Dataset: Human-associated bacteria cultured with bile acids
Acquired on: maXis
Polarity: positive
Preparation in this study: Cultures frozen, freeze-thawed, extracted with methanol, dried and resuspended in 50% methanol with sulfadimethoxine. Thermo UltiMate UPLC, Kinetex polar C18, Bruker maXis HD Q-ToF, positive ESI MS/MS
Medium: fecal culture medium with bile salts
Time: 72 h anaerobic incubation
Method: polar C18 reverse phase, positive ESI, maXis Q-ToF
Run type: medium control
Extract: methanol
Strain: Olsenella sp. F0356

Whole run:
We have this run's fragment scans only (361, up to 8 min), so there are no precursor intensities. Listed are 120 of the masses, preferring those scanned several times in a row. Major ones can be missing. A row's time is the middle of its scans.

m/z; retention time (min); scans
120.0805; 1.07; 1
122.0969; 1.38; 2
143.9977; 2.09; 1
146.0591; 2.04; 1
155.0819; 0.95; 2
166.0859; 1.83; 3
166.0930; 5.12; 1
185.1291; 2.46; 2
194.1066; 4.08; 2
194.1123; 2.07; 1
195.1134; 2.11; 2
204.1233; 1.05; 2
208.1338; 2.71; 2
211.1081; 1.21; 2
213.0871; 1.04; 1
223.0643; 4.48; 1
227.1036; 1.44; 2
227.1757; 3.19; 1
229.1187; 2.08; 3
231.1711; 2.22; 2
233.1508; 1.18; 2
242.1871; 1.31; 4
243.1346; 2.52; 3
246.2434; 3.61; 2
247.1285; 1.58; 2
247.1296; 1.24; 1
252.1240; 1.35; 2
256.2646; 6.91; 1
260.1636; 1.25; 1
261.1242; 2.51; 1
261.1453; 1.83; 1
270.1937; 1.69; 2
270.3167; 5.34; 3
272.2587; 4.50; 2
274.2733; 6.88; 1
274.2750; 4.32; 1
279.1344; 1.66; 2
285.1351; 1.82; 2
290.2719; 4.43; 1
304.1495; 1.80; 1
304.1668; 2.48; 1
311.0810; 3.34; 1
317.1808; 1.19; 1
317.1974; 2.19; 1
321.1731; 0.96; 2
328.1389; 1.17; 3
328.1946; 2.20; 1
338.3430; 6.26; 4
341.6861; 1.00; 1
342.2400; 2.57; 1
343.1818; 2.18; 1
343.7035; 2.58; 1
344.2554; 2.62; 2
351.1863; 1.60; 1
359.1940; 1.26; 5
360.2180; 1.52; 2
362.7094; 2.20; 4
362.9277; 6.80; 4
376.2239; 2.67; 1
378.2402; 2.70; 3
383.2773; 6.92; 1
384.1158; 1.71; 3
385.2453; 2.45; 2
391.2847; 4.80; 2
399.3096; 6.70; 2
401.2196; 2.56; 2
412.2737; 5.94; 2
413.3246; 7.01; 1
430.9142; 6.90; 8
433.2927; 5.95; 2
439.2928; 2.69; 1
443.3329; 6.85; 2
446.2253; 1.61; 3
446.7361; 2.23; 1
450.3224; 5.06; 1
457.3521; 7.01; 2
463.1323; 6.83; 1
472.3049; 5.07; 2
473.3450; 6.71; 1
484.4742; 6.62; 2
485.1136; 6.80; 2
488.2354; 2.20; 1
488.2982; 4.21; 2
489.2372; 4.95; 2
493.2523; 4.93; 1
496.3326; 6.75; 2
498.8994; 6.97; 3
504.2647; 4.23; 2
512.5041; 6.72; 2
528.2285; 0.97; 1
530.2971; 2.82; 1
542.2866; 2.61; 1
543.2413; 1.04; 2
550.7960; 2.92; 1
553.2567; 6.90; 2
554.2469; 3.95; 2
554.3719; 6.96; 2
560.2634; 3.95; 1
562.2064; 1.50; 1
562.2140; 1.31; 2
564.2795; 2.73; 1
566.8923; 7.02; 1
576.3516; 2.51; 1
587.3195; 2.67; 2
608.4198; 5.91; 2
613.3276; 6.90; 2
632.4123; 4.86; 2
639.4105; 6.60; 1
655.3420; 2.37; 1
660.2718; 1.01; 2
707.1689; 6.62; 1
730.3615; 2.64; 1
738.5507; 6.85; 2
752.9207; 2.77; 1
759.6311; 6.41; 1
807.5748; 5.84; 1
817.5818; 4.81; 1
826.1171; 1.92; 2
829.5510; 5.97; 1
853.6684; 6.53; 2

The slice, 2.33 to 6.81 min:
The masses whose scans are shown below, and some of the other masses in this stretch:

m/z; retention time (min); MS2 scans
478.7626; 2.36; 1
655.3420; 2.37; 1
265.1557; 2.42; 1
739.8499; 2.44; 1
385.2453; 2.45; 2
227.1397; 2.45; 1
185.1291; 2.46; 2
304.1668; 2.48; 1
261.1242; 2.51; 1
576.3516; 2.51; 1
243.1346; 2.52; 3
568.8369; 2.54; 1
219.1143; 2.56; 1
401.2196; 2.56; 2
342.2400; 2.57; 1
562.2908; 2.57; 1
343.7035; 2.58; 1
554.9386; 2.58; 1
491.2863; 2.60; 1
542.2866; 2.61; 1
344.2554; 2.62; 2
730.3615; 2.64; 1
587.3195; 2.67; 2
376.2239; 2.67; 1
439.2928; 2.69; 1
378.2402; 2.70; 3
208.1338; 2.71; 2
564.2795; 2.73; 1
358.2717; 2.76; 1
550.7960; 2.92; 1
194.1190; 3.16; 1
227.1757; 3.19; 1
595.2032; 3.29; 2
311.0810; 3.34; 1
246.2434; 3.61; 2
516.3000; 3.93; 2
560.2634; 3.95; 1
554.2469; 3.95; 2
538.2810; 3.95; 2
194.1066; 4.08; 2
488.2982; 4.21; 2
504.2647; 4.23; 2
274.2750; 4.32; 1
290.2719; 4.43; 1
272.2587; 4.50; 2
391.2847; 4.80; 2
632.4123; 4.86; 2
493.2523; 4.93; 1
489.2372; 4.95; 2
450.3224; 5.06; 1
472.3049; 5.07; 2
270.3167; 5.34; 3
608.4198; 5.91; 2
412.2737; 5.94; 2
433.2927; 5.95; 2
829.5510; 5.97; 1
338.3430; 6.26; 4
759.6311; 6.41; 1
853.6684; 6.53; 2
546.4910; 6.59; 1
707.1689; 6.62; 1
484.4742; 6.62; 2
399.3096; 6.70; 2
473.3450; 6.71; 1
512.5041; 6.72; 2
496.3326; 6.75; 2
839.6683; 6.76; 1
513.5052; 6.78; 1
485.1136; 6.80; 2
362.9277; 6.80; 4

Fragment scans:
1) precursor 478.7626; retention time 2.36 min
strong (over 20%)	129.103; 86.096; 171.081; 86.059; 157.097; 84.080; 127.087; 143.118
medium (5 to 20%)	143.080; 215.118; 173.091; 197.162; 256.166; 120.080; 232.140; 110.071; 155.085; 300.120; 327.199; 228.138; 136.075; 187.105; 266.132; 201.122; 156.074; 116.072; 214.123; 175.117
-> Low-mass fragments fit 129.103 C6H13N2O+, 127.087 C6H11N2O+, 86.096 C5H12N+, 86.059 C4H8NO+, 84.080 C5H10N+. Often a marker: 86.096 (leucine or isoleucine immonium), 84.080 (lysine or pipecolate immonium); isomers are possible.

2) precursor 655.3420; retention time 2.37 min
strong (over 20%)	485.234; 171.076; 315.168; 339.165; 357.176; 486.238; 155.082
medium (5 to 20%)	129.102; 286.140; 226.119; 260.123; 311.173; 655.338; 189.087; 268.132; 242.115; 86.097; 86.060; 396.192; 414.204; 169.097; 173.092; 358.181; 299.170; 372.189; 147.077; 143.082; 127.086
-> Assigned product ions: 226.119 C10H16N3O3+, 171.076 C7H11N2O3+, 155.082 C7H11N2O2+, 129.102 C6H13N2O+. Tentative composition C28H47N8O10+.

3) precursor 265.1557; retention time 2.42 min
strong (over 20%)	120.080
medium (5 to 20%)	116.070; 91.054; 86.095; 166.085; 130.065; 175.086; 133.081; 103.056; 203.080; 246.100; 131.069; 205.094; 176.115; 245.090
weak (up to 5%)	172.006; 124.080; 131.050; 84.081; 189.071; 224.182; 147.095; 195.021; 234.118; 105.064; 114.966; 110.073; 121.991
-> Fragments: 175.086 C10H11N2O+, 131.050 C9H7O+, 130.065 C9H8N+, 120.080 C8H10N+, 116.070 C5H10NO2+, 91.054 C7H7+. C14H21N2O3+; most likely C14H20N2O3 as [M+H]+. No structure assigned. Class: Carboxylic acids and derivatives.

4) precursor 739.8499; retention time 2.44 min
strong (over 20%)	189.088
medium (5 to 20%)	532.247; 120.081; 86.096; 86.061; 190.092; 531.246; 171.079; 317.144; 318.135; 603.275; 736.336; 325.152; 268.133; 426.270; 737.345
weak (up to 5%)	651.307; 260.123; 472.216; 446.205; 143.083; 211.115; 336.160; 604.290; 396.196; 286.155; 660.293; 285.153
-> Low-mass fragments fit 120.081 C8H10N+, 86.096 C5H12N+, 86.061 C4H8NO+.

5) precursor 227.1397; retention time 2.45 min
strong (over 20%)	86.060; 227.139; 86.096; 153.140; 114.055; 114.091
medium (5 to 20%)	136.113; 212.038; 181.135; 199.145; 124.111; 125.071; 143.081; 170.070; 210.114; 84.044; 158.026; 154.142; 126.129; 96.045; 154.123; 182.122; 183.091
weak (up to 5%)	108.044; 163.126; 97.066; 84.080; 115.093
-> Neutral losses: CO to 199.145, CH2O2 to 181.135, C2H2O3 to 153.140. Assigned ions: 153.140 C9H17N2+, 114.055 C5H8NO2+, 86.096 C5H12N+, 86.060 C4H8NO+. Likely cyclo(L-Leu-L-4-Hyp), CC(C)CC1NC(=O)C2CC(O)CN2C1=O or a close isomer (C11H18N2O3, [M+H]+). Class: Carboxylic acids and derivatives.
Ranked candidates for C11H18N2O3 [M+H]+: cyclo(L-Leu-L-4-Hyp), CC(C)CC1NC(=O)C2CC(O)CN2C1=O 0.26; CC(C)CC1NC(=O)C2C(O)CCN2C1=O 0.13; CCC(C)C1NC(=O)C2CC(O)CN2C1=O 0.05; something else 0.56

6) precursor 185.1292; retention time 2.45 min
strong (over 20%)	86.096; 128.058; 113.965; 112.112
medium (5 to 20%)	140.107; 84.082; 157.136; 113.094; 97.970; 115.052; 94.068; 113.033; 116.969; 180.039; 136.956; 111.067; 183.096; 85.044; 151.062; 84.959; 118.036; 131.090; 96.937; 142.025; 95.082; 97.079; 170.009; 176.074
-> Neutral losses: CH3NO to 140.107. Fragment formulas: 140.107 C8H14NO+, 112.112 C7H14N+, 86.096 C5H12N+, 84.082 C5H10N+. Tentative composition C9H17N2O2+. Class: Carboxylic acids and derivatives.

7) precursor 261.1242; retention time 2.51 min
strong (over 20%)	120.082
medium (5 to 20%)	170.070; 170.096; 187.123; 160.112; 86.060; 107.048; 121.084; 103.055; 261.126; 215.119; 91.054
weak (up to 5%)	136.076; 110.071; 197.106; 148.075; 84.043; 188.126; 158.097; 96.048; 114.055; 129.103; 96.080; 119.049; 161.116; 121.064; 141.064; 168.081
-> Peaks explained: 187.123 C12H15N2+, 170.096 C12H12N+, 160.112 C11H14N+, 120.082 C8H10N+. Tentatively cyclo(Phe-4-Hyp), O=C1C(Cc2ccccc2)N=C(O)C2CC(O)CN12 (C14H16N2O3, [M+H]+). Class: Carboxylic acids and derivatives.
Ranked candidates for C14H16N2O3 [M+H]+: cyclo(Phe-4-Hyp), O=C1C(Cc2ccccc2)N=C(O)C2CC(O)CN12 0.53; cyclo(-L-Phe-D-6-Hyp), O=C1C(Cc2ccccc2)N=C(O)C2(O)CCCN12 0.12; 3S-hydroxylcyclo(S-Pro-S-Phe), O=C1NC(Cc2ccccc2)C(=O)N2C(O)CCC12 0.07; O=C1NC(Cc2ccccc2)C(=O)N2CCC(O)C12 0.04; something else 0.24

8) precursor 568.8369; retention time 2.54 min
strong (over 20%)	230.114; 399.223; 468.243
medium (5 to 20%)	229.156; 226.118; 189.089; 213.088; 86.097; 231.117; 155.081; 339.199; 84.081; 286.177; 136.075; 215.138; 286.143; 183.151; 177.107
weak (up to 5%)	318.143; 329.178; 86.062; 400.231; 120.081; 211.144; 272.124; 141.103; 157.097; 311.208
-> Low-mass fragments fit 86.097 C5H12N+, 84.081 C5H10N+.

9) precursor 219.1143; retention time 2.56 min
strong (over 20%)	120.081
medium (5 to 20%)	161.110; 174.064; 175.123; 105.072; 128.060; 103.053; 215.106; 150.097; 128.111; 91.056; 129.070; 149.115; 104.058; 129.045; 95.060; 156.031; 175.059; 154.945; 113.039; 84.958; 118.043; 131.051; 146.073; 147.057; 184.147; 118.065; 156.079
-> C12H15N2O2+; most likely C12H14N2O2 as [M+H]+. No structure assigned. Class: Carboxylic acids and derivatives. This scan alone may not settle the call.
Ranked candidates for C12H14N2O2 [M+H]+: Cyclo(L-Phe-Ala), CC1NC(=O)C(Cc2ccccc2)NC1=O 0.36; something else 0.64

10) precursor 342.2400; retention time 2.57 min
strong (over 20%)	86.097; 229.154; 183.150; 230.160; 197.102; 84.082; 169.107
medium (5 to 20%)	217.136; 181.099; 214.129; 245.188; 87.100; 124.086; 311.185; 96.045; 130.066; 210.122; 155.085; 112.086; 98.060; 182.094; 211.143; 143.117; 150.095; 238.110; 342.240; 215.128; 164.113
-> Peaks explained: 229.154 C11H21N2O3+, 124.086 C6H10N3+, 86.097 C5H12N+. C17H32N3O4+; most likely C17H31N3O4 as [M+H]+. No structure assigned. Class: Carboxylic acids and derivatives.
Ranked candidates for C17H31N3O4 [M+H]+: diprotin A, CCC(C)C(N)C(=O)N1CCCC1C(=O)NC(C(=O)O)C(C)CC 0.20; Leu-Pro-Ile, CCC(C)C(NC(=O)C1CCCN1C(=O)C(N)CC(C)C)C(=O)O 0.08; Ile-Pro-Leu, CCC(C)C(N)C(=O)N1CCCC1C(=O)NC(CC(C)C)C(=O)O 0.05; Leu-Pro-Leu, CC(C)CC(N)C(=O)N1CCCC1C(=O)NC(CC(C)C)C(=O)O 0.04; something else 0.63

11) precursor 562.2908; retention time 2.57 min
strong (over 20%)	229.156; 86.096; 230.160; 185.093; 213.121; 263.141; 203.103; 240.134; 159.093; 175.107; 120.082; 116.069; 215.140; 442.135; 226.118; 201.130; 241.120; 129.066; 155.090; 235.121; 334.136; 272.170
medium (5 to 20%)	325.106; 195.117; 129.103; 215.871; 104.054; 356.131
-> C24H44N5O8S+; most likely C24H43N5O8S as [M+H]+. No structure assigned. This scan alone may not settle the call.

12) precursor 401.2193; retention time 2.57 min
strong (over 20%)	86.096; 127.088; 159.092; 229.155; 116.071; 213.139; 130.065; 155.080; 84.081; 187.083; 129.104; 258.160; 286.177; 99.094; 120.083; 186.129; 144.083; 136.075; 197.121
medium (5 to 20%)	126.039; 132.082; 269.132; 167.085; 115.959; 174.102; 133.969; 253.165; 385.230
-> [M+H]+ of C21H28N4O4; a weak lead is CC(C)C(NC(=O)C(N)Cc1c[nH]c2ccccc12)C(=O)N1CCCC1C(=O)O or something close to it. Class: Carboxylic acids and derivatives. This scan alone may not settle the call.
Ranked candidates for C21H28N4O4 [M+H]+: CC(C)C(NC(=O)C(N)Cc1c[nH]c2ccccc12)C(=O)N1CCCC1C(=O)O 0.35; something else 0.65

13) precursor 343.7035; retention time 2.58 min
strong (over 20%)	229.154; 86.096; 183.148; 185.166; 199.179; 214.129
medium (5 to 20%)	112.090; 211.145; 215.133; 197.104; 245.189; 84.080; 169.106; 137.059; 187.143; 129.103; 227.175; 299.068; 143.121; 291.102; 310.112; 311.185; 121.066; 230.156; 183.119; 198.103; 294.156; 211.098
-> Low-mass fragments fit 129.103 C6H13N2O+, 121.066 C8H9O+, 86.096 C5H12N+, 84.080 C5H10N+. Often a marker: 86.096 (leucine or isoleucine immonium); isomers are possible.

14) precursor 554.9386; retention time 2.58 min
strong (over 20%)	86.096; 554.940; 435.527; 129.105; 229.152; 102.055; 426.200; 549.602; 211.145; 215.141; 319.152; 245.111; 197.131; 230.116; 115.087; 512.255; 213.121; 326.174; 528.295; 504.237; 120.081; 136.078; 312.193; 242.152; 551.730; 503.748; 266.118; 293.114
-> Low-mass fragments fit 120.081 C8H10N+, 115.087 C5H11N2O+, 102.055 C4H8NO2+, 86.096 C5H12N+. Often a marker: 120.081 (phenylalanine immonium), 86.096 (leucine or isoleucine immonium); isomers are possible.

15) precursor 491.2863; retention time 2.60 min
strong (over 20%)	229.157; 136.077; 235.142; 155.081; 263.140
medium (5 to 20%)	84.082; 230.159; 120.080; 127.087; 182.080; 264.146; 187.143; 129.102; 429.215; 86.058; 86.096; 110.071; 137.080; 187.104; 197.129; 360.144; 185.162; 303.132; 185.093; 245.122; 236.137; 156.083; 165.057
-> Fragment formulas: 155.081 C7H11N2O2+, 136.077 C8H10NO+. Tentative composition C25H39N4O6+.
Ranked candidates for C25H38N4O6 [M+H]+: tyrosyl-l-valyl-l-prolyl-l-leucine, CC(C)CC(NC(=O)C1CCCN1C(=O)C(NC(=O)C(N)Cc1ccc(O)cc1)C(C)C)C(=O)O 0.32; something else 0.68

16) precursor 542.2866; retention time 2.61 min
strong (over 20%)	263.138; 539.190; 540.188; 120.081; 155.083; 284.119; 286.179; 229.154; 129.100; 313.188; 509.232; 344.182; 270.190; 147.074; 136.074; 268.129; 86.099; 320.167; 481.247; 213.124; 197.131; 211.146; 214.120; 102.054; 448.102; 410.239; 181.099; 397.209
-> Low-mass fragments fit 120.081 C8H10N+, 102.054 C4H8NO2+. Often a marker: 120.081 (phenylalanine immonium); isomers are possible.

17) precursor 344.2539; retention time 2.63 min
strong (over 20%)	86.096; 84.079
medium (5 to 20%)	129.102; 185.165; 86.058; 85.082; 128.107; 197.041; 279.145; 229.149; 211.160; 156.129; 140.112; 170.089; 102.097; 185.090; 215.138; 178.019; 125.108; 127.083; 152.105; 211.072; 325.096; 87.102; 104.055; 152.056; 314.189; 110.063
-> Assigned product ions: 129.102 C6H13N2O+, 86.096 C5H12N+. Tentative composition C17H34N3O4+.

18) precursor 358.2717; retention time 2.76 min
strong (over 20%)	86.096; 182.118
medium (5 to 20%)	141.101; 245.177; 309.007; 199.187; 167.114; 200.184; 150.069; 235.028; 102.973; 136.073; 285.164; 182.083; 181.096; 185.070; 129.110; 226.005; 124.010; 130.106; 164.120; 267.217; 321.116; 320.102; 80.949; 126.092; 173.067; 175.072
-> Ion formula C18H36N3O4+; adduct and structure open. This scan alone may not settle the call.
Ranked candidates for C18H35N3O4 [M+H]+: Leu-leu-leu, CC(C)CC(N)C(=O)NC(CC(C)C)C(=O)NC(CC(C)C)C(=O)O 0.29; Ile-Ile-Ile, CCC(C)C(N)C(=O)NC(C(=O)NC(C(=O)O)C(C)CC)C(C)CC 0.09; Leu-Ile-Ile, CCC(C)C(NC(=O)C(NC(=O)C(N)CC(C)C)C(C)CC)C(=O)O 0.05; Leu-Leu-Ile, CCC(C)C(NC(=O)C(CC(C)C)NC(=O)C(N)CC(C)C)C(=O)O 0.04; Ile-Ile-Leu, CCC(C)C(N)C(=O)NC(C(=O)NC(CC(C)C)C(=O)O)C(C)CC 0.03; something else 0.50

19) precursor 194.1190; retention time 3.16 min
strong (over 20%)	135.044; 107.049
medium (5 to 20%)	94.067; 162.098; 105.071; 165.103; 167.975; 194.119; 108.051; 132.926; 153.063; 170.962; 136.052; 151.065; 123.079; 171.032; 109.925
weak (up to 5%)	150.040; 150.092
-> Neutral losses: C3H9N to 135.044. Low-mass fragments fit 105.071 C8H9+.

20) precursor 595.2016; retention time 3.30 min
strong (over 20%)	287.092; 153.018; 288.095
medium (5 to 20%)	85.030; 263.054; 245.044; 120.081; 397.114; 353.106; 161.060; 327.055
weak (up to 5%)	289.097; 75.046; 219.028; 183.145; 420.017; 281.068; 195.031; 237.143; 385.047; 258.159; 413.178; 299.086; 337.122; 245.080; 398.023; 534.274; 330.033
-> [M+H]+ of C28H34O14; a weak lead is isosakuranetin-7-O-neohesperidoside, COc1ccc(C2CC(=O)c3c(O)cc(OC4OC(CO)C(O)C(O)C4OC4OC(C)C(O)C(O)C4O)cc3O2)cc1 or something close to it. Class: Flavonoids.
Ranked candidates for C28H34O14 [M+H]+: isosakuranetin-7-O-neohesperidoside, COc1ccc(C2CC(=O)c3c(O)cc(OC4OC(CO)C(O)C(O)C4OC4OC(C)C(O)C(O)C4O)cc3O2)cc1 0.10; 2',6'-Dihydroxy-4-methoxychalcone-4'-O-neohesperid, COc1ccc(C=CC(=O)c2c(O)cc(OC3OC(CO)C(O)C(O)C3OC3OC(C)C(O)C(O)C3O)cc2O)cc1 0.10; something else 0.80

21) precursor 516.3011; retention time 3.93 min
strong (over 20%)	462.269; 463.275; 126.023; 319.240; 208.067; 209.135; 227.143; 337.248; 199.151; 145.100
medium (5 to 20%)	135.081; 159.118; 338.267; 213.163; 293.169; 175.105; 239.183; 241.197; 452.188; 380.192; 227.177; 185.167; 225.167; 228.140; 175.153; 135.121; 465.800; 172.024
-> Neutral losses: 3 H2O to 462.269. Fragment formulas: 462.269 C26H40NO4S+, 227.143 C16H19O+, 209.135 C13H21S+, 199.151 C12H23S+, 135.081 C9H11O+, 126.023 C2H8NO3S+. Likely Taurocholic acid, CC(CCC(=O)NCCS(=O)(=O)O)C1CCC2C3C(O)CC4CC(O)CCC4(C)C3CC(O)C12C or a close isomer (C26H45NO7S, [M+H]+). Class: Steroids and steroid derivatives.

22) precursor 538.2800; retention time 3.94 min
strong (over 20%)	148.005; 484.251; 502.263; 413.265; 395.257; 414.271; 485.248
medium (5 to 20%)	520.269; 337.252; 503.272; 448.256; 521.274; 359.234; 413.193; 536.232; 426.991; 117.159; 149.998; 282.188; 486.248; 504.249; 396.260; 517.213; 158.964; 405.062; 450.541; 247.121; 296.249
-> Comes out with scan 21, and together they fit one molecule, C26H45NO7S, as [M+H]+ there and [M+Na]+ here. Neutral losses: H2O to 520.269. Assigned ions: 520.269 C26H43NNaO6S+, 413.265 C24H38NaO4+, 149.998 C5H5NNaOS+, 148.005 C2H7NNaO3S+. [M+Na]+ of C26H45NO7S; a weak lead is Taurocholic acid, CC(CCC(=O)NCCS(=O)(=O)O)C1CCC2C3C(O)CC4CC(O)CCC4(C)C3CC(O)C12C or something close to it. Class: Steroids and steroid derivatives.

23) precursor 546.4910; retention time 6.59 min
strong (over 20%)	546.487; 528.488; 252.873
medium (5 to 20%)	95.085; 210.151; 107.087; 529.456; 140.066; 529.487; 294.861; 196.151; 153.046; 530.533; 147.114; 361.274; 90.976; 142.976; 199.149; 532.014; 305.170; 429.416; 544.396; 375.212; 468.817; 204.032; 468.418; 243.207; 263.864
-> Tentative composition C35H64NO3+. This scan alone may not settle the call.

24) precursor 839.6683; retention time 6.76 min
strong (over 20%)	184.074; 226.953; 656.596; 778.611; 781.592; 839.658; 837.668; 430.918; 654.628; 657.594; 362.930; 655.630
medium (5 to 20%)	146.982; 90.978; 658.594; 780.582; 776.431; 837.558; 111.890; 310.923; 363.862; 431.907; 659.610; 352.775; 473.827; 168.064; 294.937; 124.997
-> Tentative composition C48H92N2O7P+. This scan alone may not settle the call.

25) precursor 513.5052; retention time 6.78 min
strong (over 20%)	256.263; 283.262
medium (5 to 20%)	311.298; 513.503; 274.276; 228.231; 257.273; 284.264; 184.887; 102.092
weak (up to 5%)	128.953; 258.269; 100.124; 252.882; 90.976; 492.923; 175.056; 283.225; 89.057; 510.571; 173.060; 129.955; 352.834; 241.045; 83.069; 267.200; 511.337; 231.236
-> Tentative composition C32H66NO3+. What was isolated is the M+1 isotope of that ion.

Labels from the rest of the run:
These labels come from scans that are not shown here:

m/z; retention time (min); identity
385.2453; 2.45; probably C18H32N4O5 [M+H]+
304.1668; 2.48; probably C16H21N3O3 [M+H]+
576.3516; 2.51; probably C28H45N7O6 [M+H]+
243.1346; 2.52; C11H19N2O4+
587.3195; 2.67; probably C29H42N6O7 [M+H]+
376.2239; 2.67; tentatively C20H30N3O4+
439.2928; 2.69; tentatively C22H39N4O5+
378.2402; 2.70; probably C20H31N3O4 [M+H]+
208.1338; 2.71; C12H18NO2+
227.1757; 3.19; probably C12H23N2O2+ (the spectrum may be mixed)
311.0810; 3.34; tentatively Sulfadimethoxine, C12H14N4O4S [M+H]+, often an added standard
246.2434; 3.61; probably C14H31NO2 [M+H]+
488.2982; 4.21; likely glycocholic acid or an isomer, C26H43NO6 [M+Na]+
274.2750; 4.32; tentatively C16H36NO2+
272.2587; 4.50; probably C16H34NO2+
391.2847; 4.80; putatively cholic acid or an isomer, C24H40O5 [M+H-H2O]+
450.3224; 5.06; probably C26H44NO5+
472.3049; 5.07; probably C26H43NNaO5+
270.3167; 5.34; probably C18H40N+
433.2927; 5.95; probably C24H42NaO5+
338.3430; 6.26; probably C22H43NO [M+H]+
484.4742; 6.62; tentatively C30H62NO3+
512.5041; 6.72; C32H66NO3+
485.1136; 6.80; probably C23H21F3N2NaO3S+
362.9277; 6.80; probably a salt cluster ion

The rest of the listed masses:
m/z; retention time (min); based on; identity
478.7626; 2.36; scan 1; not assigned
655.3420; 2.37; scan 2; tentatively C28H47N8O10+
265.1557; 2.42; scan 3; probably C14H20N2O3 [M+H]+
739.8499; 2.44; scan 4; not assigned
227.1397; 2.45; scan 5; likely cyclo(L-Leu-L-4-Hyp) or an isomer, C11H18N2O3 [M+H]+
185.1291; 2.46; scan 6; tentatively C9H17N2O2+
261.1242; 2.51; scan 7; tentatively cyclo(Phe-4-Hyp), C14H16N2O3 [M+H]+
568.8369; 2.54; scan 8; not assigned
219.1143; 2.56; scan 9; probably C12H14N2O2 [M+H]+
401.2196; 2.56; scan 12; tentatively CC(C)C(NC(=O)C(N)Cc1c[nH]c2ccccc12)C(=O)N1CCCC1C(=O)O or an isomer, C21H28N4O4 [M+H]+
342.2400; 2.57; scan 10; probably C17H31N3O4 [M+H]+
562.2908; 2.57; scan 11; probably C24H43N5O8S [M+H]+
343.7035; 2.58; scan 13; not assigned
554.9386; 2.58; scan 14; not assigned
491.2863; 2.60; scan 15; tentatively C25H39N4O6+
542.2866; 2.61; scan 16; not assigned
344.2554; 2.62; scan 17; tentatively C17H34N3O4+
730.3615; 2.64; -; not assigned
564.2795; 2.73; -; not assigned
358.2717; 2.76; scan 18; probably C18H36N3O4+
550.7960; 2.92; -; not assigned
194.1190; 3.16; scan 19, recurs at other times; not assigned (perhaps background, or a peak's tail)
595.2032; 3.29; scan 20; tentatively isosakuranetin-7-O-neohesperidoside or an isomer, C28H34O14 [M+H]+
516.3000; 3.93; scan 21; likely Taurocholic acid or an isomer, C26H45NO7S [M+H]+
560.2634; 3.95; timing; probably [M+2Na-H]+ of the molecule that gives 516.3000 (likely Taurocholic acid or an isomer)
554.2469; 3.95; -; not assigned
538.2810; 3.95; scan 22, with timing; probably [M+Na]+ of the molecule that gives 516.3000 (likely Taurocholic acid or an isomer)
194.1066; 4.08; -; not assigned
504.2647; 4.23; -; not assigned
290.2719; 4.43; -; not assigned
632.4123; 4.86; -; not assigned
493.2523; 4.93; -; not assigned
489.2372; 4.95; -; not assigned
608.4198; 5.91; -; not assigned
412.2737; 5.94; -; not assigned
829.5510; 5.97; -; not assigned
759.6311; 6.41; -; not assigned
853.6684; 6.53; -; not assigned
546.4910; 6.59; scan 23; tentatively C35H64NO3+
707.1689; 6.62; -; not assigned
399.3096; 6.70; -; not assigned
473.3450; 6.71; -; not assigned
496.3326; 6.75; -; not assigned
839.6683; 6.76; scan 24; tentatively C48H92N2O7P+
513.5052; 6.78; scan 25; perhaps an isotope peak of C32H66NO3+

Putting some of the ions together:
- At 3.93 min, 3 masses probably come from one molecule, likely Taurocholic acid or an isomer (C26H45NO7S): 516.3000 [M+H]+, 538.2810 [M+Na]+ and 560.2634 [M+2Na-H]+.